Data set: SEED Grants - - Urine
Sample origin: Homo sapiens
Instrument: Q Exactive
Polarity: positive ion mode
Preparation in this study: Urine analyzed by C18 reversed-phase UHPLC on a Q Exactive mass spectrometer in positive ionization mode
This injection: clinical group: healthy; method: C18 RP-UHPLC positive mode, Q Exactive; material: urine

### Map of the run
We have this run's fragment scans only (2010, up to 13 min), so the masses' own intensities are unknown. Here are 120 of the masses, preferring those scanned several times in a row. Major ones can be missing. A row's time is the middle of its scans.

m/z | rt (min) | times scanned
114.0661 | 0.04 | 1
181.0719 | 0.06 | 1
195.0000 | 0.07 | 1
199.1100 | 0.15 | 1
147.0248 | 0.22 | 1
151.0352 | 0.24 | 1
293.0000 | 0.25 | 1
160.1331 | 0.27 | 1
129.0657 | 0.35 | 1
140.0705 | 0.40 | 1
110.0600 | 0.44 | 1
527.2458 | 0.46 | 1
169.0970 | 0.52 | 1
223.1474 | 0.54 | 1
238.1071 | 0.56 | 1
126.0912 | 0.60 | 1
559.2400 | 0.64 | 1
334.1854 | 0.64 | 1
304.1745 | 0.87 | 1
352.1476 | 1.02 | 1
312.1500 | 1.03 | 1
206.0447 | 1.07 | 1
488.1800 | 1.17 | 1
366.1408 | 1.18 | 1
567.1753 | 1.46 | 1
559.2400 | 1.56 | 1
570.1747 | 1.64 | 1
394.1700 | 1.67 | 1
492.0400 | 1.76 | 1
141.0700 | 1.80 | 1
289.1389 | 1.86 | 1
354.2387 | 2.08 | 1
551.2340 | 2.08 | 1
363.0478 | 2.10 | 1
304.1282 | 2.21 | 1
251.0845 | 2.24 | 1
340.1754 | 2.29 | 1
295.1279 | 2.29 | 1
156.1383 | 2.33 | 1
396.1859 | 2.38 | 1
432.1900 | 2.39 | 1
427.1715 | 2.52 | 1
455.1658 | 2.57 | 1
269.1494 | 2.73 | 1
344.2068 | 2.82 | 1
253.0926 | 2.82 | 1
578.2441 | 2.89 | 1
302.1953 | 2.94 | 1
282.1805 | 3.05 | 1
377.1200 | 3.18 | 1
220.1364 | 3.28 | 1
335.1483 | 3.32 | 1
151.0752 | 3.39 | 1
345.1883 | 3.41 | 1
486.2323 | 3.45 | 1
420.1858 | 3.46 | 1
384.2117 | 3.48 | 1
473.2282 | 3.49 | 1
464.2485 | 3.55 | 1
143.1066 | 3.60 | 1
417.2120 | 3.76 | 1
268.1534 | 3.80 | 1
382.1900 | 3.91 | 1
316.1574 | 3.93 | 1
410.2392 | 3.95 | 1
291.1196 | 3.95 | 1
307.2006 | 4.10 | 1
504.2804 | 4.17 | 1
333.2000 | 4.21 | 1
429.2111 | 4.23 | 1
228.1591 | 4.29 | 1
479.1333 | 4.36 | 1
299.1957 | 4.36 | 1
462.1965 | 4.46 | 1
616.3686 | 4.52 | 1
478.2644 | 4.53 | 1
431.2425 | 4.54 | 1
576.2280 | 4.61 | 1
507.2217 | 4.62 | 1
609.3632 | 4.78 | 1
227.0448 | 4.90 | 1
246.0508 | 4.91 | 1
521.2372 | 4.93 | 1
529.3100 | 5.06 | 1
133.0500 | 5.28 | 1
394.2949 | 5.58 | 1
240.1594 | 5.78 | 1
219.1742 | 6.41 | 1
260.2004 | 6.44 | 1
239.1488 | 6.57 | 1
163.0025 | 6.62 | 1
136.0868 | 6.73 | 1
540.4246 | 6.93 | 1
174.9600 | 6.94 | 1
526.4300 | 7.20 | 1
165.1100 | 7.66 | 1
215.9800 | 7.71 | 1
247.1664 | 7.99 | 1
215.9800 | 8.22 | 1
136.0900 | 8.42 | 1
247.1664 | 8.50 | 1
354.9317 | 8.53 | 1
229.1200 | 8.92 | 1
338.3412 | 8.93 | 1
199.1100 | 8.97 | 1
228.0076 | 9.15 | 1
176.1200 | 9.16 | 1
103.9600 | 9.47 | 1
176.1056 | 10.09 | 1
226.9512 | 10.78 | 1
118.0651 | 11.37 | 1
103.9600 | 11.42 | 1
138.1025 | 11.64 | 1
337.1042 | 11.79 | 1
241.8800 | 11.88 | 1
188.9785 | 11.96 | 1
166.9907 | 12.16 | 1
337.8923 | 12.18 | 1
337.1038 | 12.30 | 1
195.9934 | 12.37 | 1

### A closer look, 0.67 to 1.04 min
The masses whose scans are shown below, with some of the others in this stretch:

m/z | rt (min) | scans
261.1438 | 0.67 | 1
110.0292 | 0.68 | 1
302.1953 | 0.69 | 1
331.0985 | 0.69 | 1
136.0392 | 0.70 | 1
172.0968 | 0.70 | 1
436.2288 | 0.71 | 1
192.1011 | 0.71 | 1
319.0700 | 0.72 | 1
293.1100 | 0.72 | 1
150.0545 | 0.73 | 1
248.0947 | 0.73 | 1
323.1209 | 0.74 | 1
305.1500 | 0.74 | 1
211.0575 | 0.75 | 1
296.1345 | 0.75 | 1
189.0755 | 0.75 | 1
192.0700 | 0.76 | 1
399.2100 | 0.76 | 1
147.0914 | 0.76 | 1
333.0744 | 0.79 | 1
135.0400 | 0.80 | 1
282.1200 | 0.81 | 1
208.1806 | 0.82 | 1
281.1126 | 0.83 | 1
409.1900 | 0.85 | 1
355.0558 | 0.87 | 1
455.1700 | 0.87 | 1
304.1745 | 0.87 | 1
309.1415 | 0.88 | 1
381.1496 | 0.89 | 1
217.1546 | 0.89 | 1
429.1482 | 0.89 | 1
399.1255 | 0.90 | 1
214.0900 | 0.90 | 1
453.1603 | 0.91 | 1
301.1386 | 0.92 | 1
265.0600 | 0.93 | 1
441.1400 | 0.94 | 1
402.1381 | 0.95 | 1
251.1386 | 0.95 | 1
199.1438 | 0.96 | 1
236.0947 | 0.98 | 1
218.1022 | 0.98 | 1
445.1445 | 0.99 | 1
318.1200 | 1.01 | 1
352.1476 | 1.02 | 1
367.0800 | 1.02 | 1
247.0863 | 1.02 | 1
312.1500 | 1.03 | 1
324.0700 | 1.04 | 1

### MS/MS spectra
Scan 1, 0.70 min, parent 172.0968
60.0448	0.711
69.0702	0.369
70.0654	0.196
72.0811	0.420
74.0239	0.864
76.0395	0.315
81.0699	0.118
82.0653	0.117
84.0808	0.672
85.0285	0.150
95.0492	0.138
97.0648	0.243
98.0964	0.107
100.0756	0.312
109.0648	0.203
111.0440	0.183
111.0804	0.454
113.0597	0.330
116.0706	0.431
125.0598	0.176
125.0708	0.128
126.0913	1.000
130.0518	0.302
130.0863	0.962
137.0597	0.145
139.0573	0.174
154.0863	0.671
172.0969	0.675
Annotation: C8H14NO3+; most likely C8H13NO3 as [M+H]+. No structure assigned.
Peak formulas, by exact mass:
  172.0969 precursor
  154.0863 C8H12NO2+ (loss of H2O)
  137.0597 C8H9O2+ (loss of H2O + NH3)
  130.0863 C6H12NO2+ (loss of C2H2O)
  126.0913 C7H12NO+ (loss of CH2O2)
  125.0598 C7H9O2+ (loss of CH5NO)
  116.0706 C5H10NO2+ (loss of C3H4O)
  113.0597 C6H9O2+ (loss of C2H5NO)
  111.0804 C7H11O+ (loss of CH3NO2)
  111.0440 C6H7O2+ (loss of C2H7NO)
  109.0648 C7H9O+ (loss of CH5NO2)
  100.0756 C5H10NO+ (loss of C3H4O2)
  98.0964 C6H12N+ (loss of C2H2O3)
  97.0648 C6H9O+ (loss of C2H5NO2)
  95.0492 C6H7O+ (loss of C2H7NO2)
  85.0285 C4H5O2+ (loss of C4H9NO)
  84.0808 C5H10N+ (loss of C3H4O3)
  82.0653 C5H8N+ (loss of C3H6O3)
  81.0699 C6H9+ (loss of C2H5NO3)
  76.0395 C2H6NO2+ (loss of C6H8O)
  74.0239 C2H4NO2+ (loss of C6H10O)
  72.0811 C4H10N+ (loss of C4H4O3)
  70.0654 C4H8N+ (loss of C4H6O3)
  69.0702 C5H9+ (loss of C3H5NO3)
  60.0448 C2H6NO+ (loss of C6H8O2)

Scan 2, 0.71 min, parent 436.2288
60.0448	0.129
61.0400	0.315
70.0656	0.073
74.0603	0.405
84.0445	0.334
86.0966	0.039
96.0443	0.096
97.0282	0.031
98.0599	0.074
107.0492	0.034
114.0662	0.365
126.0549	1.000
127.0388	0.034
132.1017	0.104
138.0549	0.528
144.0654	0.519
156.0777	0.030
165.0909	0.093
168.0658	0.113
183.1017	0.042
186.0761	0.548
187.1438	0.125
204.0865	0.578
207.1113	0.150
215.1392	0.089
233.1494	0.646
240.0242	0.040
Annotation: C18H34N3O9+; most likely C18H33N3O9 as [M+H]+. No structure assigned. Likely class: Organooxygen compounds.
Chance of each structure for C18H33N3O9 [M+H]+:
  CC(=O)NC1C(OC(C)C(N)C(=O)NC(CC(C)C)C(=O)O)OC(CO)C(O)C1O (in silico), p=0.10
  CCC(C)C(NC(=O)C(N)C(C)OC1OC(CO)C(O)C(O)C1NC(C)=O)C(=O)O (in silico), p=0.06
  something else, p=0.84
Peak formulas, by exact mass:
  233.1494 C10H21N2O4+
  215.1392 C10H19N2O3+
  204.0865 C8H14NO5+
  187.1438 C9H19N2O2+
  186.0761 C8H12NO4+
  183.1017 C10H15O3+
  168.0658 C8H10NO3+
  165.0909 C10H13O2+
  144.0654 C6H10NO3+
  138.0549 C7H8NO2+
  132.1017 C6H14NO2+
  126.0549 C6H8NO2+
  114.0662 C4H8N3O+
  98.0599 C5H8NO+
  96.0443 C5H6NO+
  84.0445 C4H6NO+
  74.0603 C3H8NO+
  70.0656 C4H8N+
  60.0448 C2H6NO+

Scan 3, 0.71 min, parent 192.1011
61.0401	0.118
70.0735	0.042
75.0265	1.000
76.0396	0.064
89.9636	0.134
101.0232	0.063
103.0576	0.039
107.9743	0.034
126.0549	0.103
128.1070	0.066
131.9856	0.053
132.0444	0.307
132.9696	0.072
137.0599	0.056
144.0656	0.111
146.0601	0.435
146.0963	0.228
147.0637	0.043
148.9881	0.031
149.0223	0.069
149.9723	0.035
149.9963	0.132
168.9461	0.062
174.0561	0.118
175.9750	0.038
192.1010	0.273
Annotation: The ion is C11H14NO2+. This scan alone may not settle the call. Some main peaks are unassigned, so the spectrum may be mixed.

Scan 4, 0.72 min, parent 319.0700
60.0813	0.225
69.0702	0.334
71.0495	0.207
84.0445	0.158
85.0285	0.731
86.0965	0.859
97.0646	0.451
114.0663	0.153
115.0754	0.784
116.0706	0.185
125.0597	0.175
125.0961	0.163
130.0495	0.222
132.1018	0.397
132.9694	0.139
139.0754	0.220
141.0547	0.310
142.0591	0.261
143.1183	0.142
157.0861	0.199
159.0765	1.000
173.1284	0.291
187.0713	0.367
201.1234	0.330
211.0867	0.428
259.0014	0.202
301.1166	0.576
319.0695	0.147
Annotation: Small ions: 159.0765 C6H11N2O3+, 157.0861 C8H13O3+, 143.1183 C7H15N2O+, 141.0547 C7H9O3+, 130.0495 C5H8NO3+, 125.0961 C8H13O+, 125.0597 C7H9O2+, 116.0706 C5H10NO2+, 115.0754 C6H11O2+, 86.0965 C5H12N+, 85.0285 C4H5O2+, 84.0445 C4H6NO+, 71.0495 C4H7O+, 69.0702 C5H9+, 60.0813 C3H10N+. Possible markers: 86.0965 (leucine or isoleucine immonium), 85.0285 (the acylcarnitine marker), 84.0445 (glutamate or glutamine fragment). Ranked ion formulas (unconfirmed): C10H15N4O6S+ 0.18.

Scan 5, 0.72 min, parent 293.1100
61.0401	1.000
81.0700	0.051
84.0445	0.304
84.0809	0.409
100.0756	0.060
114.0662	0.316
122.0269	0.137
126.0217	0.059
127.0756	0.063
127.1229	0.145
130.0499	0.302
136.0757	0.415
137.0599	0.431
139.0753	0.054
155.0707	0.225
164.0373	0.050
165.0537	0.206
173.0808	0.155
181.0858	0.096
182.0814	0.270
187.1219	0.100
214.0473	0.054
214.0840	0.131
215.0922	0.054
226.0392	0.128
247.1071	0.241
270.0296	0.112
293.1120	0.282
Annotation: Ion formula probably C12H18N2NaO5+. Another ion of the same compound would help confirm this.
Peak formulas, by exact mass:
  293.1120 precursor
  215.0922 C10H15O5+ (loss of C2H3N2Na)
  214.0840 C11H13NNaO2+ (loss of CH5NO3)
  182.0814 C9H12NO3+ (loss of C3H6NNaO2)
  181.0858 C10H13O3+ (loss of C2H5N2NaO2)
  173.0808 C8H13O4+ (loss of C4H5N2NaO)
  165.0537 C9H9O3+ (loss of C3H9N2NaO2)
  155.0707 C8H11O3+ (loss of C4H7N2NaO2)
  139.0753 C8H11O2+ (loss of C4H7N2NaO3)
  137.0599 C8H9O2+ (loss of C4H9N2NaO3)
  136.0757 C8H10NO+ (loss of C4H8NNaO4)
  130.0499 C5H8NO3+ (loss of C7H10NNaO2)
  127.1229 C7H15N2+ (loss of C5H3NaO5)
  127.0756 C7H11O2+ (loss of C5H7N2NaO3)
  100.0756 C5H10NO+ (loss of C7H8NNaO4)
  84.0809 C5H10N+
  84.0445 C4H6NO+
  81.0700 C6H9+

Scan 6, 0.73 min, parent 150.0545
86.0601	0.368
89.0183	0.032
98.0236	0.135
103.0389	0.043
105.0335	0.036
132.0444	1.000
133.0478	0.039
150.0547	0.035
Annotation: C8H8NO2+; most likely C8H7NO2 as [M+H]+. No structure assigned.
Chance of each structure for C8H7NO2 [M+H]+:
  3H-indole-2,3-diol, OC1=Nc2ccccc2C1O, p=0.22
  something else, p=0.78
Peak formulas, by exact mass:
  150.0547 precursor
  132.0444 C8H6NO+ (loss of H2O)
  98.0236 C4H4NO2+ (loss of C4H4)

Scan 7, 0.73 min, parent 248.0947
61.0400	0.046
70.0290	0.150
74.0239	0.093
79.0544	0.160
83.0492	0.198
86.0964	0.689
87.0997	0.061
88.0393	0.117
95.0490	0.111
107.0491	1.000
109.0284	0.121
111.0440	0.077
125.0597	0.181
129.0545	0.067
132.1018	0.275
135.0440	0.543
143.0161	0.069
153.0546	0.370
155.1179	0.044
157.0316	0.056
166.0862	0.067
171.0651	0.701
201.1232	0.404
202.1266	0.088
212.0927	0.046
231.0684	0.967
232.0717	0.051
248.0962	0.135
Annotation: The ion is C10H18NO4S+.
Peak formulas, by exact mass:
  248.0962 precursor
  231.0684 C10H15O4S+ (loss of NH3)
  212.0927 C10H14NO4+
  171.0651 C8H11O4+ (loss of C2H7NS)
  166.0862 C9H12NO2+
  157.0316 C7H9O2S+ (loss of C3H9NO2)
  153.0546 C8H9O3+
  143.0161 C6H7O2S+ (loss of C4H11NO2)
  135.0440 C8H7O2+
  129.0545 C6H9O3+ (loss of C4H9NOS)
  125.0597 C7H9O2+ (loss of C3H9NO2S)
  111.0440 C6H7O2+ (loss of C4H11NO2S)
  109.0284 C6H5O2+
  107.0491 C7H7O+
  95.0490 C6H7O+ (loss of C4H11NO3S)
  83.0492 C5H7O+ (loss of C5H11NO3S)
  79.0544 C6H7+ (loss of C4H11NO4S)

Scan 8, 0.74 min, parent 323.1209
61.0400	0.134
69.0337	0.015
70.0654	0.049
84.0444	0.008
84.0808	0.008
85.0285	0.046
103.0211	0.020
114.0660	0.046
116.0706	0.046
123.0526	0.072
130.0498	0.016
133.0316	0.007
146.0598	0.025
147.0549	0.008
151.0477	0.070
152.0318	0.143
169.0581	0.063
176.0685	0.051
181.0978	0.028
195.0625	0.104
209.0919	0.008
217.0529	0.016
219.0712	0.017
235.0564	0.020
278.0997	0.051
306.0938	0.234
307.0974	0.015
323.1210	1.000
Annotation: C13H20N2NaO6+; most likely C13H20N2O6 as [M+Na]+. No structure assigned. Likely class: Carboxylic acids and derivatives.
Peak formulas, by exact mass:
  323.1210 precursor
  306.0938 C13H17NNaO6+ (loss of NH3)
  278.0997 C12H17NNaO5+ (loss of CH3NO)
  235.0564 C10H12NaO5+ (loss of C3H8N2O)
  195.0625 C8H12NaO4+ (loss of C5H8N2O2)
  176.0685 C8H11NNaO2+ (loss of C5H9NO4)
  169.0581 C5H10N2NaO3+ (loss of C8H10O3)
  152.0318 C5H7NNaO3+ (loss of C8H13NO3)
  151.0477 C5H8N2NaO2+ (loss of C8H12O4)
  146.0598 C9H8NO+
  130.0498 C5H8NO3+ (loss of C8H12NNaO3)
  123.0526 C4H8N2NaO+
  116.0706 C5H10NO2+
  85.0285 C4H5O2+
  70.0654 C4H8N+
  69.0337 C4H5O+

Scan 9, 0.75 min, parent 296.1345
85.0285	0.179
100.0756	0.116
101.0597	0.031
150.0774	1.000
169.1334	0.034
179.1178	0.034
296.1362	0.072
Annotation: C12H18N5O4+; most likely C12H17N5O4 as [M+H]+. No structure assigned.
Chance of each structure:
  N(6),2'-O-dimethyladenosine, CNc1ncnc2c1ncn2C1OC(CO)C(O)C1OC as [M+H]+, p=0.13
  CNc1ncnc2c1ncn2C1OC(CO)C(OC)C1O as [M+H]+, p=0.07
  COC1C(O)C(CO)OC1[n+]1cn(C)c2c(N)ncnc21 as [M]+, p=0.03
  something else, p=0.77
Peak formulas, by exact mass:
  296.1362 precursor
  150.0774 C6H8N5+ (loss of C6H10O4)
  100.0756 C5H10NO+ (loss of C7H8N4O3)
  85.0285 C4H5O2+

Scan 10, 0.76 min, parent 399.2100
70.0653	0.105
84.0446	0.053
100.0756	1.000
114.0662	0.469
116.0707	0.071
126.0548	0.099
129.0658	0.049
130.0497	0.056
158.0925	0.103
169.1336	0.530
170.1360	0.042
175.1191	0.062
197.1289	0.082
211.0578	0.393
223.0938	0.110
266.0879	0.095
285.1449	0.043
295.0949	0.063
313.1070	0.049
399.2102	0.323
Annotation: Small ions: 169.1336 C9H17N2O+, 130.0497 C5H8NO3+, 116.0707 C5H10NO2+, 114.0662 C4H8N3O+, 84.0446 C4H6NO+, 70.0653 C4H8N+.

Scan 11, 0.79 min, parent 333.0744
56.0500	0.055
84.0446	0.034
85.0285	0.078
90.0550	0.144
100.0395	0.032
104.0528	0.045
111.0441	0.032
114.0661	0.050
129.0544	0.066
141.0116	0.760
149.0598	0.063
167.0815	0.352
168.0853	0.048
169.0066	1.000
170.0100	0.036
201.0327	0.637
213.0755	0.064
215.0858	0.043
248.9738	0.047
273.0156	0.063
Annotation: [M+H]+ of C12H16N2O7S; a weak lead is COC(=O)Cc1cn(C2OC(CO)C(O)C2O)c(=S)[nH]c1=O or something close to it. Likely class: Pyrimidine nucleosides.
Chance of each structure:
  COC(=O)Cc1cn(C2OC(CO)C(O)C2O)c(=S)[nH]c1=O as [M+H]+, p=0.38
  COC(=O)Cc1cn(C2OC(CO)C(O)C2O)c(=O)[nH]c1=S as [M+H]+, p=0.07
  COC(=O)CSc1[nH]c(=O)cc[n+]1C1OC(CO)C(O)C1O as [M+H]+, p=0.04
  something else, p=0.51
Peak formulas, by exact mass:
  215.0858 C9H15N2O2S+ (loss of C3H2O5)
  213.0755 C10H13O5+ (loss of C2H4N2O2S)
  201.0327 C7H9N2O3S+ (loss of C5H8O4)
  169.0066 C6H5N2O2S+ (loss of C6H12O5)
  167.0815 C8H11N2O2+ (loss of C4H6O5S)
  149.0598 C9H9O2+ (loss of C3H8N2O5S)
  141.0116 C5H5N2OS+ (loss of C7H12O6)
  129.0544 C6H9O3+
  104.0528 C4H10NS+
  90.0550 C3H8NO2+
  85.0285 C4H5O2+
  56.0500 C3H6N+

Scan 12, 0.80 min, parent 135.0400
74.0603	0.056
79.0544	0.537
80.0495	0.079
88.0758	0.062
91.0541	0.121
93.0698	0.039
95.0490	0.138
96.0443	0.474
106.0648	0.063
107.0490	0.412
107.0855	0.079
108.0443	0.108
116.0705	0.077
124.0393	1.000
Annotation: Small ions: 79.0544 C6H7+.

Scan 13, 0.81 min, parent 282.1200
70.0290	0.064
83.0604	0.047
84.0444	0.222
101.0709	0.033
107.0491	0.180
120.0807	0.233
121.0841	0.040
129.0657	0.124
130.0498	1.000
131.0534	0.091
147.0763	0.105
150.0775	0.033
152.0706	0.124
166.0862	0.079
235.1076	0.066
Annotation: C11H16N5O4+; most likely C11H15N5O4 as [M+H]+. No structure assigned.
Peak formulas, by exact mass:
  166.0862 C9H12NO2+ (loss of C2H4N4O2)
  152.0706 C8H10NO2+ (loss of C3H6N4O2)
  147.0763 C5H11N2O3+ (loss of C6H5N3O)
  130.0498 C5H8NO3+ (loss of C6H8N4O)
  129.0657 C5H9N2O2+ (loss of C6H7N3O2)
  120.0807 C8H10N+ (loss of C3H6N4O4)
  107.0491 C7H7O+ (loss of C4H9N5O3)
  84.0444 C4H6NO+ (loss of C7H10N4O3)
  83.0604 C4H7N2+ (loss of C7H9N3O4)
  70.0290 C3H4NO+

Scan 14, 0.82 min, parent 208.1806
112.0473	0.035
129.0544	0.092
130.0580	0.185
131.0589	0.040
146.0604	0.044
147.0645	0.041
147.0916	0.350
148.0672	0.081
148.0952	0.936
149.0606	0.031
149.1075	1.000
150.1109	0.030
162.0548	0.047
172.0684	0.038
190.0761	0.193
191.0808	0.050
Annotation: Ion formula probably C12H22N3+. Some main peaks are unassigned, so the spectrum may be mixed.

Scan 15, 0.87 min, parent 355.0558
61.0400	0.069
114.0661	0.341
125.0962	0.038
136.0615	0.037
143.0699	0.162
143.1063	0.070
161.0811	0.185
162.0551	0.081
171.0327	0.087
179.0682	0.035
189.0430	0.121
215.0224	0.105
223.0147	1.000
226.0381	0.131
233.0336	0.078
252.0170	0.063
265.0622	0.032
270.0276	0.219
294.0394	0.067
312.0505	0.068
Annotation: Comes out with scan 11, and together they fit one molecule, C12H16N2O7S, as [M+H]+ there and [M+Na]+ here. So this ion is probably C12H16N2NaO7S+.
Peak formulas, by exact mass:
  312.0505 C11H15NNaO6S+ (loss of HNCO)
  294.0394 C11H13NNaO5S+ (loss of CH3NO2)
  270.0276 C8H11N2NaO5S+•
  252.0170 C7H10NO7S+ (loss of C5H6NNa)
  226.0381 C6H12NO6S+ (loss of C6H4NNaO)
  223.0147 C7H8N2NaO3S+ (loss of C5H8O4)
  215.0224 C5H11O7S+ (loss of C7H5N2Na)
  171.0327 C4H11O5S+ (loss of C8H5N2NaO2)
  162.0551 C9H8NO2+ (loss of C3H8NNaO5S)
  161.0811 C7H13O4+ (loss of C5H3N2NaO3S)
  143.1063 C8H15O2+
  143.0699 C7H11O3+

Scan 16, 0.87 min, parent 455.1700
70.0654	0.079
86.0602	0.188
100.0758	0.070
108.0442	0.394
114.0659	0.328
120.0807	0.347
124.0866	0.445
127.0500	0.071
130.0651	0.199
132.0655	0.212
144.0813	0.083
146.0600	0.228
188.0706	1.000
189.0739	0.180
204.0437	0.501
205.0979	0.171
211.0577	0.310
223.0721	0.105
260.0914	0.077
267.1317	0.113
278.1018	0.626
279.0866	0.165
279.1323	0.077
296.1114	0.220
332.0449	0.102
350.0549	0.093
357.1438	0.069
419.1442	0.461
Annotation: Small ions: 144.0813 C10H10N+, 132.0655 C5H10NO3+, 130.0651 C9H8N+, 127.0500 C5H7N2O2+, 124.0866 C6H10N3+, 120.0807 C8H10N+, 114.0659 C4H8N3O+, 100.0758 C5H10NO+, 86.0602 C4H8NO+, 70.0654 C4H8N+. Possible markers: 130.0651 (indole methylene), 120.0807 (phenylalanine immonium).

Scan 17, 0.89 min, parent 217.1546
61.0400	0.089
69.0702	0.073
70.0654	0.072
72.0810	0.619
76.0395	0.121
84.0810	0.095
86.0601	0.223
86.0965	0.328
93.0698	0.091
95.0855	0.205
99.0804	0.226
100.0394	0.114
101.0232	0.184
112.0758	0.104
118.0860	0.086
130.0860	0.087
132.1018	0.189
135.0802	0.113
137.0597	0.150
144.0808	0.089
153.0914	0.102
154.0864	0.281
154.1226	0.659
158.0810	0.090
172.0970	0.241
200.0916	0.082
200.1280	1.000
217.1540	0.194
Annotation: Ion formula probably C10H21N2O3+.
Peak formulas, by exact mass:
  217.1540 precursor
  200.1280 C10H18NO3+ (loss of NH3)
  172.0970 C8H14NO3+ (loss of C2H7N)
  158.0810 C7H12NO3+ (loss of C3H9N)
  154.1226 C9H16NO+ (loss of CH5NO2)
  154.0864 C8H12NO2+
  153.0914 C9H13O2+
  135.0802 C9H11O+
  132.1018 C6H14NO2+ (loss of C4H7NO)
  130.0860 C6H12NO2+ (loss of C4H9NO)
  118.0860 C5H12NO2+ (loss of C5H9NO)
  112.0758 C6H10NO+ (loss of C4H11NO2)
  101.0232 C4H5O3+ (loss of C6H16N2)
  100.0394 C4H6NO2+ (loss of C6H15NO)
  99.0804 C6H11O+ (loss of C4H10N2O2)
  95.0855 C7H11+ (loss of C3H10N2O3)
  93.0698 C7H9+
  86.0965 C5H12N+ (loss of C5H9NO3)
  86.0601 C4H8NO+ (loss of C6H13NO2)
  84.0810 C5H10N+ (loss of C5H11NO3)
  76.0395 C2H6NO2+ (loss of C8H15NO)
  72.0810 C4H10N+ (loss of C6H11NO3)
  70.0654 C4H8N+ (loss of C6H13NO3)
  69.0702 C5H9+ (loss of C5H12N2O3)

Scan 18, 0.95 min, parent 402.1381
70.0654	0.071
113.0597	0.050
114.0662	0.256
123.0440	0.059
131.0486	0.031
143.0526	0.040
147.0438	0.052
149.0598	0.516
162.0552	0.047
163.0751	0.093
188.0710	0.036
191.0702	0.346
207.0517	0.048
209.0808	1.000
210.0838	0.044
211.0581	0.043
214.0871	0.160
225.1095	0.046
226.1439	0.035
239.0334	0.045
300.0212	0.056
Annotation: C17H24NO10+; most likely C17H20O10 as [M+NH4]+. No structure assigned.
Chance of each structure for C17H20O10 [M+NH4]+:
  O=C1CCC(Cc2ccc(O)c(OC3OC(C(=O)O)C(O)C(O)C3O)c2)O1, p=0.18
  O=C1CCC(Cc2ccc(OC3OC(C(=O)O)C(O)C(O)C3O)c(O)c2)O1, p=0.10
  something else, p=0.72
Peak formulas, by exact mass:
  214.0871 C13H12NO2+
  209.0808 C11H13O4+ (loss of C6H11NO6)
  191.0702 C11H11O3+
  163.0751 C10H11O2+
  162.0552 C9H8NO2+
  149.0598 C9H9O2+
  147.0438 C9H7O2+
  123.0440 C7H7O2+
  113.0597 C6H9O2+

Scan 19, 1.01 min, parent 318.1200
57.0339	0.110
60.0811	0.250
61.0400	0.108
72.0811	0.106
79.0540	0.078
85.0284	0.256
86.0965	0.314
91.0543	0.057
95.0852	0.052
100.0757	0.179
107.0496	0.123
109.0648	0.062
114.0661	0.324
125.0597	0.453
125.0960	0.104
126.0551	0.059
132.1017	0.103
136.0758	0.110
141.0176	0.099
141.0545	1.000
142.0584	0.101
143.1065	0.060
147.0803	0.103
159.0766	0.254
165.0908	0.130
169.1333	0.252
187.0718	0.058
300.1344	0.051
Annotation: Small ions: 159.0766 C6H11N2O3+, 136.0758 C8H10NO+, 126.0551 C6H8NO2+, 125.0960 C8H13O+, 125.0597 C7H9O2+, 114.0661 C4H8N3O+, 109.0648 C7H9O+, 107.0496 C7H7O+, 100.0757 C5H10NO+, 95.0852 C7H11+, 91.0543 C7H7+, 86.0965 C5H12N+, 85.0284 C4H5O2+, 79.0540 C6H7+, 72.0811 C4H10N+, 60.0811 C3H10N+, 57.0339 C3H5O+. Possible markers: 86.0965 (leucine or isoleucine immonium), 85.0284 (the acylcarnitine marker).

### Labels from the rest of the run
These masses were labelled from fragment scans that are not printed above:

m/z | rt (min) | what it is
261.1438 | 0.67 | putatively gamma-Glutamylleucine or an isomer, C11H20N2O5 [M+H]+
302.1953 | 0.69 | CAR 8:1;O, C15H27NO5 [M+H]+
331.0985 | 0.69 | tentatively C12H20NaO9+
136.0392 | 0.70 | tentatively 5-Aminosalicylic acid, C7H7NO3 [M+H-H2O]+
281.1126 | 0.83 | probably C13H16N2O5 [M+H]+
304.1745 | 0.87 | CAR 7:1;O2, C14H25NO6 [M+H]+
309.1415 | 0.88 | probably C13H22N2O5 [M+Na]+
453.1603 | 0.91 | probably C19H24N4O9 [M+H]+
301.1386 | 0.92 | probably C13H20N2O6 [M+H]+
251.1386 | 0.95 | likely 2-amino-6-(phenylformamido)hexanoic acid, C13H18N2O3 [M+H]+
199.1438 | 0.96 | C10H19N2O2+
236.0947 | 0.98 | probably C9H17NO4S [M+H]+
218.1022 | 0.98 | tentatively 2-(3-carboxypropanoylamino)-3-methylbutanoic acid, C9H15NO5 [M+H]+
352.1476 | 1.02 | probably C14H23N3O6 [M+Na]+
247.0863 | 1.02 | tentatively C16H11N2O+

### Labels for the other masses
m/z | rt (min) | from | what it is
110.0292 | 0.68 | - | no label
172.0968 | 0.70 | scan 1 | probably C8H13NO3 [M+H]+
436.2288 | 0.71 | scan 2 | probably C18H33N3O9 [M+H]+
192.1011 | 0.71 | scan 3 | probably C11H14NO2+ (the spectrum may be mixed)
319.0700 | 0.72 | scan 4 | no label
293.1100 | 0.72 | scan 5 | tentatively C12H18N2NaO5+
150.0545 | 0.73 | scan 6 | probably C8H7NO2 [M+H]+
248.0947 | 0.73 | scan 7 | C10H18NO4S+
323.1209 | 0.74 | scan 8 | probably C13H20N2O6 [M+Na]+
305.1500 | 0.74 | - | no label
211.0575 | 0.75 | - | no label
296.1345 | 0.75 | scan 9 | probably C12H17N5O4 [M+H]+
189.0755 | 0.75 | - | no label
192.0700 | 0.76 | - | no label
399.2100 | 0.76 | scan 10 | no label
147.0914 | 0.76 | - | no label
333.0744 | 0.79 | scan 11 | tentatively COC(=O)Cc1cn(C2OC(CO)C(O)C2O)c(=S)[nH]c1=O or an isomer, C12H16N2O7S [M+H]+
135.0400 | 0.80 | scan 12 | no label
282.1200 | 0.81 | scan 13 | probably C11H15N5O4 [M+H]+
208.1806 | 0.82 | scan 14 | tentatively C12H22N3+ (the spectrum may be mixed)
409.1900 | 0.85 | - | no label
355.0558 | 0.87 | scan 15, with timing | probably [M+Na]+ of the molecule that gives 333.0744 (tentatively COC(=O)Cc1cn(C2OC(CO)C(O)C2O)c(=S)[nH]c1=O or an isomer)
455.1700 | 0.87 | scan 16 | no label
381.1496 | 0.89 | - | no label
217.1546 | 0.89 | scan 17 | tentatively C10H21N2O3+
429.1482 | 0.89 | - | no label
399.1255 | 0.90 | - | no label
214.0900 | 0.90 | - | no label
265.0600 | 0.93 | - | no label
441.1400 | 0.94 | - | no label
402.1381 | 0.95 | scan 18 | probably C17H20O10 [M+NH4]+
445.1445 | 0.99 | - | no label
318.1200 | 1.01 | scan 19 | no label
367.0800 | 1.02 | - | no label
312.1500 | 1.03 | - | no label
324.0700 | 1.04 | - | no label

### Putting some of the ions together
- At 0.79 min, 2 masses probably come from one molecule, tentatively COC(=O)Cc1cn(C2OC(CO)C(O)C2O)c(=S)[nH]c1=O or an isomer (C12H16N2O7S): 333.0744 [M+H]+ and 355.0558 [M+Na]+.